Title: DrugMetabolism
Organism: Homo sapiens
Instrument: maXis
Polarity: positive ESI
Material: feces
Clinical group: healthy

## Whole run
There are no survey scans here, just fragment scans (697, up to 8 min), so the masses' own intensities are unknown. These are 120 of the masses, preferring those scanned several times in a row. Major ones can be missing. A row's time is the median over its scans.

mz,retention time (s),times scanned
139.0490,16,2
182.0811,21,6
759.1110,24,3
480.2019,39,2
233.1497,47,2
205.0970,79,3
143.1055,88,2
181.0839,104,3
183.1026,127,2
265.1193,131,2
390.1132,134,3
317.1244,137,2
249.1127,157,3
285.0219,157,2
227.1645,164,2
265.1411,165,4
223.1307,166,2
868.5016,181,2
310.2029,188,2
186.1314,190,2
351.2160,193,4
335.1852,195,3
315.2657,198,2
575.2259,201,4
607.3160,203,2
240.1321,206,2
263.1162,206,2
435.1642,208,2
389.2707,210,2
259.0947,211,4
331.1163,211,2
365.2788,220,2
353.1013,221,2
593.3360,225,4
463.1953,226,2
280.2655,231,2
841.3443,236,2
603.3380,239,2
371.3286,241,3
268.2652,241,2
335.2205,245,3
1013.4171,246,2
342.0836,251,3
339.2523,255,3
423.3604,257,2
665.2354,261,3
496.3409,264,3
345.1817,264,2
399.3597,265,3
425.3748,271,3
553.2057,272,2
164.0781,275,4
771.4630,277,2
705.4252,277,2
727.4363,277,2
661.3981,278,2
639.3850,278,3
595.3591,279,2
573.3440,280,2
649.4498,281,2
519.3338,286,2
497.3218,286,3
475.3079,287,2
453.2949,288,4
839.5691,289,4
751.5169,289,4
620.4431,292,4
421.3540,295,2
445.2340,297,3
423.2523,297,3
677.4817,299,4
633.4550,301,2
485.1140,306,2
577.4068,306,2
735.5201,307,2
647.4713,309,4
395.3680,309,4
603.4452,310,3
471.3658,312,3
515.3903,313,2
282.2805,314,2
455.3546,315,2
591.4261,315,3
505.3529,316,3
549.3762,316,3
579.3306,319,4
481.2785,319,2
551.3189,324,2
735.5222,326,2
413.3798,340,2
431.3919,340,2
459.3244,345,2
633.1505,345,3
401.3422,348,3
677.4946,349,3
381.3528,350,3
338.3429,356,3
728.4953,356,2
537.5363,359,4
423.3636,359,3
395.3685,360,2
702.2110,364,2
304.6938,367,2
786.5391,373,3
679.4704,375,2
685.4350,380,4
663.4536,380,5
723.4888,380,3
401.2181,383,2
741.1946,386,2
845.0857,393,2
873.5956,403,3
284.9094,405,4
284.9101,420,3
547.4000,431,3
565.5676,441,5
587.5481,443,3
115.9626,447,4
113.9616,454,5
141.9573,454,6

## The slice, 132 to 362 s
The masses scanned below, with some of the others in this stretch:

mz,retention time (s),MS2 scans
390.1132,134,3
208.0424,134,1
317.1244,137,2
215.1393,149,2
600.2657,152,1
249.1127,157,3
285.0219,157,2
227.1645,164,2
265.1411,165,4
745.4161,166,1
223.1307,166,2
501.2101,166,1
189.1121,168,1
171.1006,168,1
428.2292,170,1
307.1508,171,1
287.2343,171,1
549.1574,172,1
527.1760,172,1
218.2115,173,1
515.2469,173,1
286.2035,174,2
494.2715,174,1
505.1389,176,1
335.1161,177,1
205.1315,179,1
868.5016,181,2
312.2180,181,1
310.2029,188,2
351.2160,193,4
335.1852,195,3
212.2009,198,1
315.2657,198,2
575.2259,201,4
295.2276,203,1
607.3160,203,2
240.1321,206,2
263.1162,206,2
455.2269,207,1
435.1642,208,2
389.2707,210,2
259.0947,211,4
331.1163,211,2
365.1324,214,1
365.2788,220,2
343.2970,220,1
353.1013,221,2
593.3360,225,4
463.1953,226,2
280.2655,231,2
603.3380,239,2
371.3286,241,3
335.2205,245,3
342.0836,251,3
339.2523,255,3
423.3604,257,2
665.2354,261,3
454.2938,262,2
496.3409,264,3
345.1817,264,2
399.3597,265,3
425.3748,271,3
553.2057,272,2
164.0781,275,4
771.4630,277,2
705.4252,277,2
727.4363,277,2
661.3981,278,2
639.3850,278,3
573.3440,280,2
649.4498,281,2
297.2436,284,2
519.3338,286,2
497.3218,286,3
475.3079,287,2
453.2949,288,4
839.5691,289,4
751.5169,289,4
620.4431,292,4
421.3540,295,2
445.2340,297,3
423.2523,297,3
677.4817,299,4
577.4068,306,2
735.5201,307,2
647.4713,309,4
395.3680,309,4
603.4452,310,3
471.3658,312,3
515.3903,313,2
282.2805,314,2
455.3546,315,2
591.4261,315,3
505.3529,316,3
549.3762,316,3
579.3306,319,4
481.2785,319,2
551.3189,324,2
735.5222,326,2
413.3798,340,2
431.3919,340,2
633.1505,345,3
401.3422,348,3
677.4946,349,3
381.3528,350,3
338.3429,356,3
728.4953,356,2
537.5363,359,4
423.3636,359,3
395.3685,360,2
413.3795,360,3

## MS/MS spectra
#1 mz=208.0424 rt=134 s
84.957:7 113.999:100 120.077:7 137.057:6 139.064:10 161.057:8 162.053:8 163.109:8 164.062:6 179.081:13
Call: The ion is C10H10NO2S+. Possibly formed in the source. (p = 0.92).
Fragment ions:
113.999 C4H4NOS+ (C6H6O lost)
137.057 C8H9O2+ (C2HNS lost)
162.053 C9H8NO2+ (CH2S lost)

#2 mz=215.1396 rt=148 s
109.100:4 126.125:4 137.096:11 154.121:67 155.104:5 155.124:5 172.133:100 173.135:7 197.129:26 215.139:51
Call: C10H19N2O3+; most likely C10H18N2O3 as [M+H]+. No structure assigned. (p = 0.99).
Fragment ions:
109.100 C8H13+ (C2H6N2O3 lost)
137.096 C9H13O+ (CH6N2O2 lost)
154.121 C9H16NO+ (CH3NO2 lost)
155.104 C9H15O2+ (CH4N2O lost)
172.133 C9H18NO2+ (HNCO lost)
197.129 C10H17N2O2+ (H2O lost)
215.139 C10H19N2O3+ precursor
Possible structures for C10H18N2O3 [M+H]+ (probability):
Dethiobiotin, CC1NC(=O)NC1CCCCCC(=O)O, p=39%
2-[1-[(carbamoylamino)methyl]cyclohexyl]acetic acid, NC(=O)NCC1(CC(=O)O)CCCCC1, p=16%
other, p=45%

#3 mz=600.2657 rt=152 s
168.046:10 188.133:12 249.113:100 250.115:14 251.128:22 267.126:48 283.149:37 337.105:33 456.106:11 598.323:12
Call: The ion is C28H42NO13+. (p = 0.97).
Fragment ions:
251.128 C14H19O4+
283.149 C22H19+

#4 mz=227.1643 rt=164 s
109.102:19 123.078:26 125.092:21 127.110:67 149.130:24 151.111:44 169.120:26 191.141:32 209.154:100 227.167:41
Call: The ion is C13H23O3+. (p = 1.00).
Fragment ions:
109.102 C8H13+ (C5H10O3 lost)
123.078 C8H11O+ (C5H12O2 lost)
127.110 C8H15O+ (C5H8O2 lost)
151.111 C10H15O+ (C3H8O2 lost)
191.141 C13H19O+ (2 H2O lost)
209.154 C13H21O2+ (H2O lost)

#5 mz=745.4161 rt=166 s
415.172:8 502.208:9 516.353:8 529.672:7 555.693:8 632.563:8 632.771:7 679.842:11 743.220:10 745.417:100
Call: The ion is C32H66NaO17+. Another ion of the same compound would help confirm this.

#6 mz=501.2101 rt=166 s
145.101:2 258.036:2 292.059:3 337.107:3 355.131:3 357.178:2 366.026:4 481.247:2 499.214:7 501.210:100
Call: The ion is C25H34NaO9+. Another ion of the same compound would help confirm this.

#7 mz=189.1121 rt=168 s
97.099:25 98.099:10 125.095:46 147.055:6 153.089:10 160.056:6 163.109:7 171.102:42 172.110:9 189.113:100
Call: Tentatively Azelaic acid, O=C(O)CCCCCCCC(=O)O (C9H16O4, [M+H]+). (p = 0.65). Likely class: Fatty Acyls.
Fragment ions:
97.099 C7H13+ (C2H4O4 lost)
125.095 C8H13O+ (CH2O2 + H2O lost)
153.089 C9H13O2+ (2 H2O lost)
171.102 C9H15O3+ (H2O lost)
189.113 C9H17O4+ precursor
Possible structures for C9H16O4 [M+H]+ (probability):
Azelaic acid, O=C(O)CCCCCCCC(=O)O, p=65%
other, p=35%

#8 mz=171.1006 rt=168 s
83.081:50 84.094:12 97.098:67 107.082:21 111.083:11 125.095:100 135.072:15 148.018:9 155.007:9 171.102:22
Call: Elutes with scan 7, and the two masses fit one molecule, C9H16O4, as [M+H]+ there and [M+H-H2O]+ here. So this ion is probably C9H15O3+.

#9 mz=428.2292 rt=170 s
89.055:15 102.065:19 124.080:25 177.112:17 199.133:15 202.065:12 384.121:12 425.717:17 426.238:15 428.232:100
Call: Unassigned.

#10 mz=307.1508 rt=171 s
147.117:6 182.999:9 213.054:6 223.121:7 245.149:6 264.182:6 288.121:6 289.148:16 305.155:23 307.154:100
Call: Best ion formula, uncertain: C15H24NaO5+. This scan alone may not settle the call.

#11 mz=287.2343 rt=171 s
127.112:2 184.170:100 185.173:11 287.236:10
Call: Likely carboxymethyl-dimethyl-[3-(octanoylamino)propyl]azanium, CCCCCCCC(=O)NCCC[N+](C)(C)CC(=O)[O-] (C15H30N2O3, [M+H]+). (p = 0.82).
Fragment ions:
184.170 C11H22NO+ (C4H9NO2 lost)
Possible structures for C15H30N2O3 [M+H]+ (probability):
carboxymethyl-dimethyl-[3-(octanoylamino)propyl]azanium, CCCCCCCC(=O)NCCC[N+](C)(C)CC(=O)[O-], p=82%
other, p=18%

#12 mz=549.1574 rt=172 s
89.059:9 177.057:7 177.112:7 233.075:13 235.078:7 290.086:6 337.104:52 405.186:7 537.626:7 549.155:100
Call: C24H30NaO13+; most likely C24H30O13 as [M+Na]+. No structure assigned. Another ion of the same compound would help confirm this. (p = 0.71).
Fragment ions:
89.059 C4H9O2+
177.112 C8H17O4+
233.075 C11H14NaO4+
337.104 C18H18NaO5+
549.155 C24H30NaO13+ precursor

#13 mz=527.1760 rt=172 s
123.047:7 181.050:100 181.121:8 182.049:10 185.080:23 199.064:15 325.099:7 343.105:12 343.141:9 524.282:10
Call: Appears at about the same time as scan 12, and together they fit one molecule, C24H30O13, as [M+Na]+ there and [M+H]+ here. [M+H]+ of C24H30O13; a weak lead is COc1cc(C(=O)OCC2OC(Oc3cc(OC)c(OC)c(OC)c3)C(O)C(O)C2O)cc(OC)c1O or something close to it. (p = 0.52). Likely class: Tannins. This scan alone may not settle the call.
Fragment ions:
181.050 C9H9O4+
181.121 C11H17O2+
185.080 C9H13O4+
343.105 C15H19O9+ (C9H12O4 lost)

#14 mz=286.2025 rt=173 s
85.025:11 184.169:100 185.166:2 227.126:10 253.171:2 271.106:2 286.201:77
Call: The ion is C15H28NO4+. (p = 0.97). Likely class: Fatty Acyls. This scan alone may not settle the call.
Fragment ions:
184.169 C11H22NO+ (C4H6O3 lost)
227.126 C12H19O4+ (C3H9N lost)
286.201 C15H28NO4+ precursor

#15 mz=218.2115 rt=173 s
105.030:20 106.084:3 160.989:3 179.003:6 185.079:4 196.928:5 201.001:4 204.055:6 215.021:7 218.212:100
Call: Best ion formula, uncertain: C12H28NO2+. This scan alone may not settle the call.

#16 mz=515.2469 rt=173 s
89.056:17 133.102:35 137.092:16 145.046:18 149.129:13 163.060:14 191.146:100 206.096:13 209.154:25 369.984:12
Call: The ion is C25H39O11+. This scan alone may not settle the call. Some main peaks are unassigned, so the spectrum may be mixed.

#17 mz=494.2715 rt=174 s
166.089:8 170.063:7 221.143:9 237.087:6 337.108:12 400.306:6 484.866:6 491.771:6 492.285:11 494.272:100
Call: Best ion formula, uncertain: C26H40NO8+. Another ion of the same compound would help confirm this.

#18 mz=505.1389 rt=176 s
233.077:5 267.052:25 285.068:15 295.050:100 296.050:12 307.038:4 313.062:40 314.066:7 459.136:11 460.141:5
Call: Losses from the precursor: CH2O2 to 459.136. Ranked ion formulas (unconfirmed): C22H25N4O8S+ 0.13.

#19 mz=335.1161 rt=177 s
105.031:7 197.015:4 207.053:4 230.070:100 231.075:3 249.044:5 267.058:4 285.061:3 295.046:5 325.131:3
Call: Ranked ion formulas (unconfirmed): C15H19N4O3S+ 0.25.

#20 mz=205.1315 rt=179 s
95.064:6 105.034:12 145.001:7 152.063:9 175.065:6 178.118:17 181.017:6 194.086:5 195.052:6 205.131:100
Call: The ion is C10H18N2NaO+. This scan alone may not settle the call.

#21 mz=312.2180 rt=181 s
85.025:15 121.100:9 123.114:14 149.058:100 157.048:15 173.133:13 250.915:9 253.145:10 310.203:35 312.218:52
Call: Best ion formula, uncertain: C17H30NO4+. (p = 0.88). Likely class: Fatty Acyls. This scan alone may not settle the call.
Fragment ions:
121.100 C9H13+ (C8H17NO4 lost)
149.058 C9H9O2+
157.048 C7H9O4+ (C10H21N lost)
253.145 C14H21O4+ (C3H9N lost)
312.218 C17H30NO4+ precursor

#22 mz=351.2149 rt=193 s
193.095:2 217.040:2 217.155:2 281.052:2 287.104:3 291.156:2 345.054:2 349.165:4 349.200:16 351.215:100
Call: Best ion formula, uncertain: C18H32NaO5+. This scan alone may not settle the call.

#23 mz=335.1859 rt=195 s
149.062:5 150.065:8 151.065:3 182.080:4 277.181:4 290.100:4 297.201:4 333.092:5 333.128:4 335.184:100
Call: Best ion formula, uncertain: C17H28NaO5+. Another ion of the same compound would help confirm this.

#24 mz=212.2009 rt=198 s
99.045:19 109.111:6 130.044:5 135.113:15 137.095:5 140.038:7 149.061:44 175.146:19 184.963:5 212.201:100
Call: No confident match or formula.

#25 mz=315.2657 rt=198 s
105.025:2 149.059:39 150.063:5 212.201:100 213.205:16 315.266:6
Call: Tentatively 2-[3-(decanoylamino)propyl-dimethylazaniumyl]acetate, CCCCCCCCCC(=O)NCCC[N+](C)(C)CC(=O)[O-] (C17H34N2O3, [M+H]+). (p = 0.52).
Fragment ions:
149.059 C9H9O2+
212.201 C13H26NO+ (C4H9NO2 lost)
315.266 C17H35N2O3+ precursor
Possible structures for C17H34N2O3 [M+H]+ (probability):
2-[3-(decanoylamino)propyl-dimethylazaniumyl]acetate, CCCCCCCCCC(=O)NCCC[N+](C)(C)CC(=O)[O-], p=52%
other, p=48%

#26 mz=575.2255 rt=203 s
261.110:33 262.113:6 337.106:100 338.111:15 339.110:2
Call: Best ion formula, uncertain: C31H36NaO9+. (p = 0.60)

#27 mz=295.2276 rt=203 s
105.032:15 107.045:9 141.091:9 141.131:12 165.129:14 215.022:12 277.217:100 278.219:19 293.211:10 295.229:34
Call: Best ion formula, uncertain: C18H31O3+. (p = 0.84).
Fragment ions:
105.032 C7H5O+
141.091 C8H13O2+ (C10H18O lost)
277.217 C18H29O2+ (H2O lost)
295.229 C18H31O3+ precursor

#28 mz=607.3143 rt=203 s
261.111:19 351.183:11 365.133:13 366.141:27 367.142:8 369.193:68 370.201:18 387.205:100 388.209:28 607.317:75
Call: Best ion formula, uncertain: C33H43N4O7+. This scan alone may not settle the call. (p = 0.72).
Fragment ions:
370.201 C22H28NO4+
607.317 C33H43N4O7+ precursor

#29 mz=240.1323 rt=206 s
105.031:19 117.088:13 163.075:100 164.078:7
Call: Ranked ion formulas (unconfirmed): C11H18N3O3+ 0.12.

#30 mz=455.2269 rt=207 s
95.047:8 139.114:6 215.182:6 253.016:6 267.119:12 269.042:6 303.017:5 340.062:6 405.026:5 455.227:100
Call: Best ion formula, uncertain: C21H36NaO9+. Another ion of the same compound would help confirm this.

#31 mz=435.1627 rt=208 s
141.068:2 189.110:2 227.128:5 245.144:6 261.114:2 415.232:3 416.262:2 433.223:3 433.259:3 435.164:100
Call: Best ion formula, uncertain: C20H28NaO9+. This scan alone may not settle the call.

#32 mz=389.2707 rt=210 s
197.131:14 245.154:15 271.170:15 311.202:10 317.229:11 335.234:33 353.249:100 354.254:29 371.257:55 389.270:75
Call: C24H37O4+; most likely C24H36O4 as [M+H]+. No structure assigned. (p = 0.73). Likely class: Steroids and steroid derivatives.
Fragment ions:
197.131 C15H17+ (C9H20O4 lost)
245.154 C16H21O2+ (C8H16O2 lost)
271.170 C18H23O2+ (C6H14O2 lost)
311.202 C21H27O2+
335.234 C24H31O+ (3 H2O lost)
353.249 C24H33O2+ (2 H2O lost)
371.257 C24H35O3+ (H2O lost)
389.270 C24H37O4+ precursor
Possible structures (probability):
3,12-Diketocholanic acid, CC(CCC(=O)O)C1CCC2C3CCC4CC(=O)CCC4(C)C3CC(=O)C12C as [M+H]+, p=10%
7-Ketodeoxycholic acid, CC(CCC(=O)O)C1CCC2C3C(=O)CC4CC(O)CCC4(C)C3CC(O)C12C as [M+H-H2O]+, p=6%
other, p=84%

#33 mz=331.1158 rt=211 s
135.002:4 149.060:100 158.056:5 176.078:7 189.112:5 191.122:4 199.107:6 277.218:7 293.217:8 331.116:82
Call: C18H19O6+; most likely C18H18O6 as [M+H]+. No structure assigned. (p = 0.91). Likely class: Benzene and substituted derivatives. This scan alone may not settle the call.
Fragment ions:
149.060 C9H9O2+ (C9H10O4 lost)
331.116 C18H19O6+ precursor
Possible structures for C18H18O6 [M+H]+ (probability):
O=C(OCCOCCOC(=O)c1ccc(O)cc1)c1ccccc1 (in silico), p=15%
O=C(OCCOCCOC(=O)c1ccccc1O)c1ccccc1 (in silico), p=6%
other, p=79%

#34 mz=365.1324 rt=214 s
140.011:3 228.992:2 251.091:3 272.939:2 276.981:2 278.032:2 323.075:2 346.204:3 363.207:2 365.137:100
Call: Best ion formula, uncertain: C20H22NaO5+. Another ion of the same compound would help confirm this.

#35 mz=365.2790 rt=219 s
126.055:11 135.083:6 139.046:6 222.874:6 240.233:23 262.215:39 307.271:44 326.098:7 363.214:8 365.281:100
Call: [M+Na]+ of C19H38N2O3; a weak lead is Lauramidopropyl betaine, CCCCCCCCCCCC(=O)NCCC[N+](C)(C)CC(=O)[O-] or something close to it. This scan alone may not settle the call. (p = 0.52).
Fragment ions:
126.055 C6H8NO2+
139.046 C4H8N2NaO2+
240.233 C15H30NO+ (C4H8NNaO2 lost)

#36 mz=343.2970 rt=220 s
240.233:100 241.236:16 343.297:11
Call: Comes out with scan 35, and the two masses fit one molecule, C19H38N2O3, as [M+Na]+ there and [M+H]+ here. That would make the ion C19H39N2O3+.
Fragment ions:
240.233 C15H30NO+ (C4H9NO2 lost)
343.297 C19H39N2O3+ precursor

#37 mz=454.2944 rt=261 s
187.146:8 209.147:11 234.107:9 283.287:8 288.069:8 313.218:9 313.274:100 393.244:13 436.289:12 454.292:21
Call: LPE 16:0, C21H44NO7P, [M+H]+; lysophosphatidylethanolamine by its class-specific fragments. Branching and the place of the chain on the backbone are not determined.
Fragment ions:
187.146 C14H19+
313.274 C19H37O3+ (C2H8NO4P lost)
454.292 C21H45NO7P+ precursor

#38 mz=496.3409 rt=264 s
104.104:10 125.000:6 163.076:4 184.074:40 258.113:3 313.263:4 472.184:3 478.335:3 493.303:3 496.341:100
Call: The ion is C24H51NO7P+. (p = 1.00). Likely class: Glycerophospholipids.
Fragment ions:
125.000 C2H6O4P+
163.076 C10H11O2+
496.341 C24H51NO7P+ precursor

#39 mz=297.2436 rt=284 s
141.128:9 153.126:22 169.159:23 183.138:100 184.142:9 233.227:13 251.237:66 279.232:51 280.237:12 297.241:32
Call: The ion is C18H33O3+. (p = 1.00).
Fragment ions:
141.128 C9H17O+ (C9H16O2 lost)
153.126 C10H17O+ (C8H16O2 lost)
169.159 C11H21O+ (C7H12O2 lost)
183.138 C11H19O2+ (C7H14O lost)
233.227 C17H29+ (CH2O2 + H2O lost)
251.237 C17H31O+ (CH2O2 lost)
279.232 C18H31O2+ (H2O lost)
297.241 C18H33O3+ precursor

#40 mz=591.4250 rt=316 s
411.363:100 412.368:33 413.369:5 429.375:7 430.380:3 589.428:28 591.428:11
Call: C35H59O7+; most likely C35H58O7 as [M+H]+. No structure assigned. (p = 0.95).
Fragment ions:
411.363 C29H47O+ (C6H12O6 lost)
591.428 C35H59O7+ precursor
Possible structures for C35H58O7 [M+H]+ (probability):
CCC(CCC(C)C1CCC2C3C(=O)C=C4CC(OC5OC(CO)C(O)C(O)C5O)CCC4(C)C3CCC12C)C(C)C, p=47%
other, p=53%

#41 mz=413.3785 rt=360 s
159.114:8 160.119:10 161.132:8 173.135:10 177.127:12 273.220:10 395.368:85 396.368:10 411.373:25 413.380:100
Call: The ion is C29H49O+. (p = 0.98). Likely class: Steroids and steroid derivatives.
Fragment ions:
161.132 C12H17+
177.127 C12H17O+
273.220 C19H29O+ (C10H20 lost)
395.368 C29H47+ (H2O lost)
413.380 C29H49O+ precursor
Possible structures for C29H48O [M+H]+ (probability):
CC(C)CCCC(C)C1CCC2C3=CC=C4CCC(O)CCC4(C)C(CCC21C)C3, p=10%
other, p=90%

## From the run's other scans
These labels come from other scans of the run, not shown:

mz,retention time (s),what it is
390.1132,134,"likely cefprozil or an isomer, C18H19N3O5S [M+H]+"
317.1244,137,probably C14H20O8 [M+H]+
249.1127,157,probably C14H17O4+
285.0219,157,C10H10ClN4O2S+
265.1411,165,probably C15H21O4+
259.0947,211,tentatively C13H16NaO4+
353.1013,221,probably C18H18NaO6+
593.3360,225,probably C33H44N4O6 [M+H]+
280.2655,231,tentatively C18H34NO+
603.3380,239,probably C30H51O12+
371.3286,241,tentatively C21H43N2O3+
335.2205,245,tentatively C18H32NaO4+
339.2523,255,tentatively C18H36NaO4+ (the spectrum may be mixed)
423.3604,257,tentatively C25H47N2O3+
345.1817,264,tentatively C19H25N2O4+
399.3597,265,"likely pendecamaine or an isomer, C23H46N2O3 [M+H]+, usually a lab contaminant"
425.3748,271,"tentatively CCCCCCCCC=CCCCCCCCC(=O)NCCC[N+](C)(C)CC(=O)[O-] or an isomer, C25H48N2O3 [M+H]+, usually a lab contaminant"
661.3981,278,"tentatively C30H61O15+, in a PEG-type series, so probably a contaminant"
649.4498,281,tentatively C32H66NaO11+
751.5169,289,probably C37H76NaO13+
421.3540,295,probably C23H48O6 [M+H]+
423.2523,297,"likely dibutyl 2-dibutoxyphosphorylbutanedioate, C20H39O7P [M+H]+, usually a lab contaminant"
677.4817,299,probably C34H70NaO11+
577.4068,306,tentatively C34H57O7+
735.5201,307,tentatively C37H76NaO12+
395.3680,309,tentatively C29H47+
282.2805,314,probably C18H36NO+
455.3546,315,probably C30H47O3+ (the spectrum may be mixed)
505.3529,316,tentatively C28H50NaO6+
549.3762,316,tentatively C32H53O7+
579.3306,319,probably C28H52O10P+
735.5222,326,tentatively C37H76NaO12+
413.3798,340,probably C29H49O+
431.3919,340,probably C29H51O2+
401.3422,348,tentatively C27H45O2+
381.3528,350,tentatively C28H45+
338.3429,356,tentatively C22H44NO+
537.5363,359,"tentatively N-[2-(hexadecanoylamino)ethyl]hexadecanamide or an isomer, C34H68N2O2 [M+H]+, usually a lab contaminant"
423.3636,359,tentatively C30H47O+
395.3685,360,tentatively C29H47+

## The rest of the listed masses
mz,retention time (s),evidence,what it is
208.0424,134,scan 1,probably C10H10NO2S+
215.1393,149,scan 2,probably C10H18N2O3 [M+H]+
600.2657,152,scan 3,C28H42NO13+
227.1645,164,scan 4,C13H23O3+
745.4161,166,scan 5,probably C32H66NaO17+
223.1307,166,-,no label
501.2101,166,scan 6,probably C25H34NaO9+
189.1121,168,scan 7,"tentatively Azelaic acid, C9H16O4 [M+H]+"
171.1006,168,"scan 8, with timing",probably [M+H-H2O]+ of the molecule that gives 189.1121 (tentatively Azelaic acid)
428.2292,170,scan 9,no label
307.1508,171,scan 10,tentatively C15H24NaO5+
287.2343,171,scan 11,"likely carboxymethyl-dimethyl-[3-(octanoylamino)propyl]azanium, C15H30N2O3 [M+H]+, usually a lab contaminant"
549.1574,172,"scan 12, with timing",probably [M+Na]+ of the molecule that gives 527.1760 (C24H30O13)
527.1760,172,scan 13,"tentatively COc1cc(C(=O)OCC2OC(Oc3cc(OC)c(OC)c(OC)c3)C(O)C(O)C2O)cc(OC)c1O or an isomer, C24H30O13 [M+H]+"
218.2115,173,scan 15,tentatively C12H28NO2+
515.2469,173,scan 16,probably C25H39O11+ (the spectrum may be mixed)
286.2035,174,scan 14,probably C15H28NO4+
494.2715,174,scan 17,"tentatively C26H40NO8+, in a PEG-type series, so probably a contaminant"
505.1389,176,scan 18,no label
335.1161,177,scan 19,no label
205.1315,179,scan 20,probably C10H18N2NaO+
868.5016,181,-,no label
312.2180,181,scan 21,tentatively C17H30NO4+
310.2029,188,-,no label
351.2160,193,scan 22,tentatively C18H32NaO5+
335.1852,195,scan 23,tentatively C17H28NaO5+
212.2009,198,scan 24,no label
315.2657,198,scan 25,"tentatively 2-[3-(decanoylamino)propyl-dimethylazaniumyl]acetate, C17H34N2O3 [M+H]+, usually a lab contaminant"
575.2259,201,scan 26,tentatively C31H36NaO9+
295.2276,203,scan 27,tentatively C18H31O3+
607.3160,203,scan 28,tentatively C33H43N4O7+
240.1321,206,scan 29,no label
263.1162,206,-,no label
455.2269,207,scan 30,tentatively C21H36NaO9+
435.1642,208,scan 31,tentatively C20H28NaO9+
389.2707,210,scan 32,probably C24H36O4 [M+H]+
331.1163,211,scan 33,probably C18H18O6 [M+H]+
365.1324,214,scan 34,tentatively C20H22NaO5+
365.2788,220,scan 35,"tentatively Lauramidopropyl betaine or an isomer, C19H38N2O3 [M+Na]+, usually a lab contaminant"
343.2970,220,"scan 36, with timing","probably [M+H]+ of the molecule that gives 365.2788 (tentatively Lauramidopropyl betaine or an isomer), usually a lab contaminant"
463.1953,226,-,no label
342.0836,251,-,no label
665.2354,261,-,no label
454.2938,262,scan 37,"LPE 16:0, C21H44NO7P [M+H]+"
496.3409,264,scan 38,C24H51NO7P+
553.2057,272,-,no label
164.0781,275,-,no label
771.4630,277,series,"likely a PEG-type polymer or detergent, in a series with steps of C2H4O"
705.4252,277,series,"likely a PEG-type polymer or detergent, in a series with steps of C2H4O"
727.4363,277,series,"likely a PEG-type polymer or detergent, in a series with steps of C2H4O"
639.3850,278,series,"likely a PEG-type polymer or detergent, in a series with steps of C2H4O"
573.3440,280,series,"likely a PEG-type polymer or detergent, in a series with steps of C2H4O"
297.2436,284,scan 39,C18H33O3+
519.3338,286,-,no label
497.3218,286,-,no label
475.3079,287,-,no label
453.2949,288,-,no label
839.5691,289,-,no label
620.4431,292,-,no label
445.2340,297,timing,"probably [M+Na]+ of the molecule that gives 423.2523 (likely dibutyl 2-dibutoxyphosphorylbutanedioate), usually a lab contaminant"
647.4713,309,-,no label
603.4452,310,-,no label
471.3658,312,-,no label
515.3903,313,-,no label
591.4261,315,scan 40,probably C35H58O7 [M+H]+
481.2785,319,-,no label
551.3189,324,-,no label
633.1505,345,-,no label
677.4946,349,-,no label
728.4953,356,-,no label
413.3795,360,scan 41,C29H49O+

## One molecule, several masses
- At 168 s, 2 masses probably come from one molecule, tentatively Azelaic acid (C9H16O4): 189.1121 [M+H]+ and 171.1006 [M+H-H2O]+.
- At 172 s, 2 masses probably come from one molecule, tentatively COc1cc(C(=O)OCC2OC(Oc3cc(OC)c(OC)c(OC)c3)C(O)C(O)C2O)cc(OC)c1O or an isomer (C24H30O13): 527.1760 [M+H]+ and 549.1574 [M+Na]+.
- At 220 s, 2 masses probably come from one molecule, tentatively Lauramidopropyl betaine or an isomer (C19H38N2O3), usually a lab contaminant: 365.2788 [M+Na]+ and 343.2970 [M+H]+.
- At 297 s, 2 masses probably come from one molecule, likely dibutyl 2-dibutoxyphosphorylbutanedioate (C20H39O7P), usually a lab contaminant: 423.2523 [M+H]+ and 445.2340 [M+Na]+.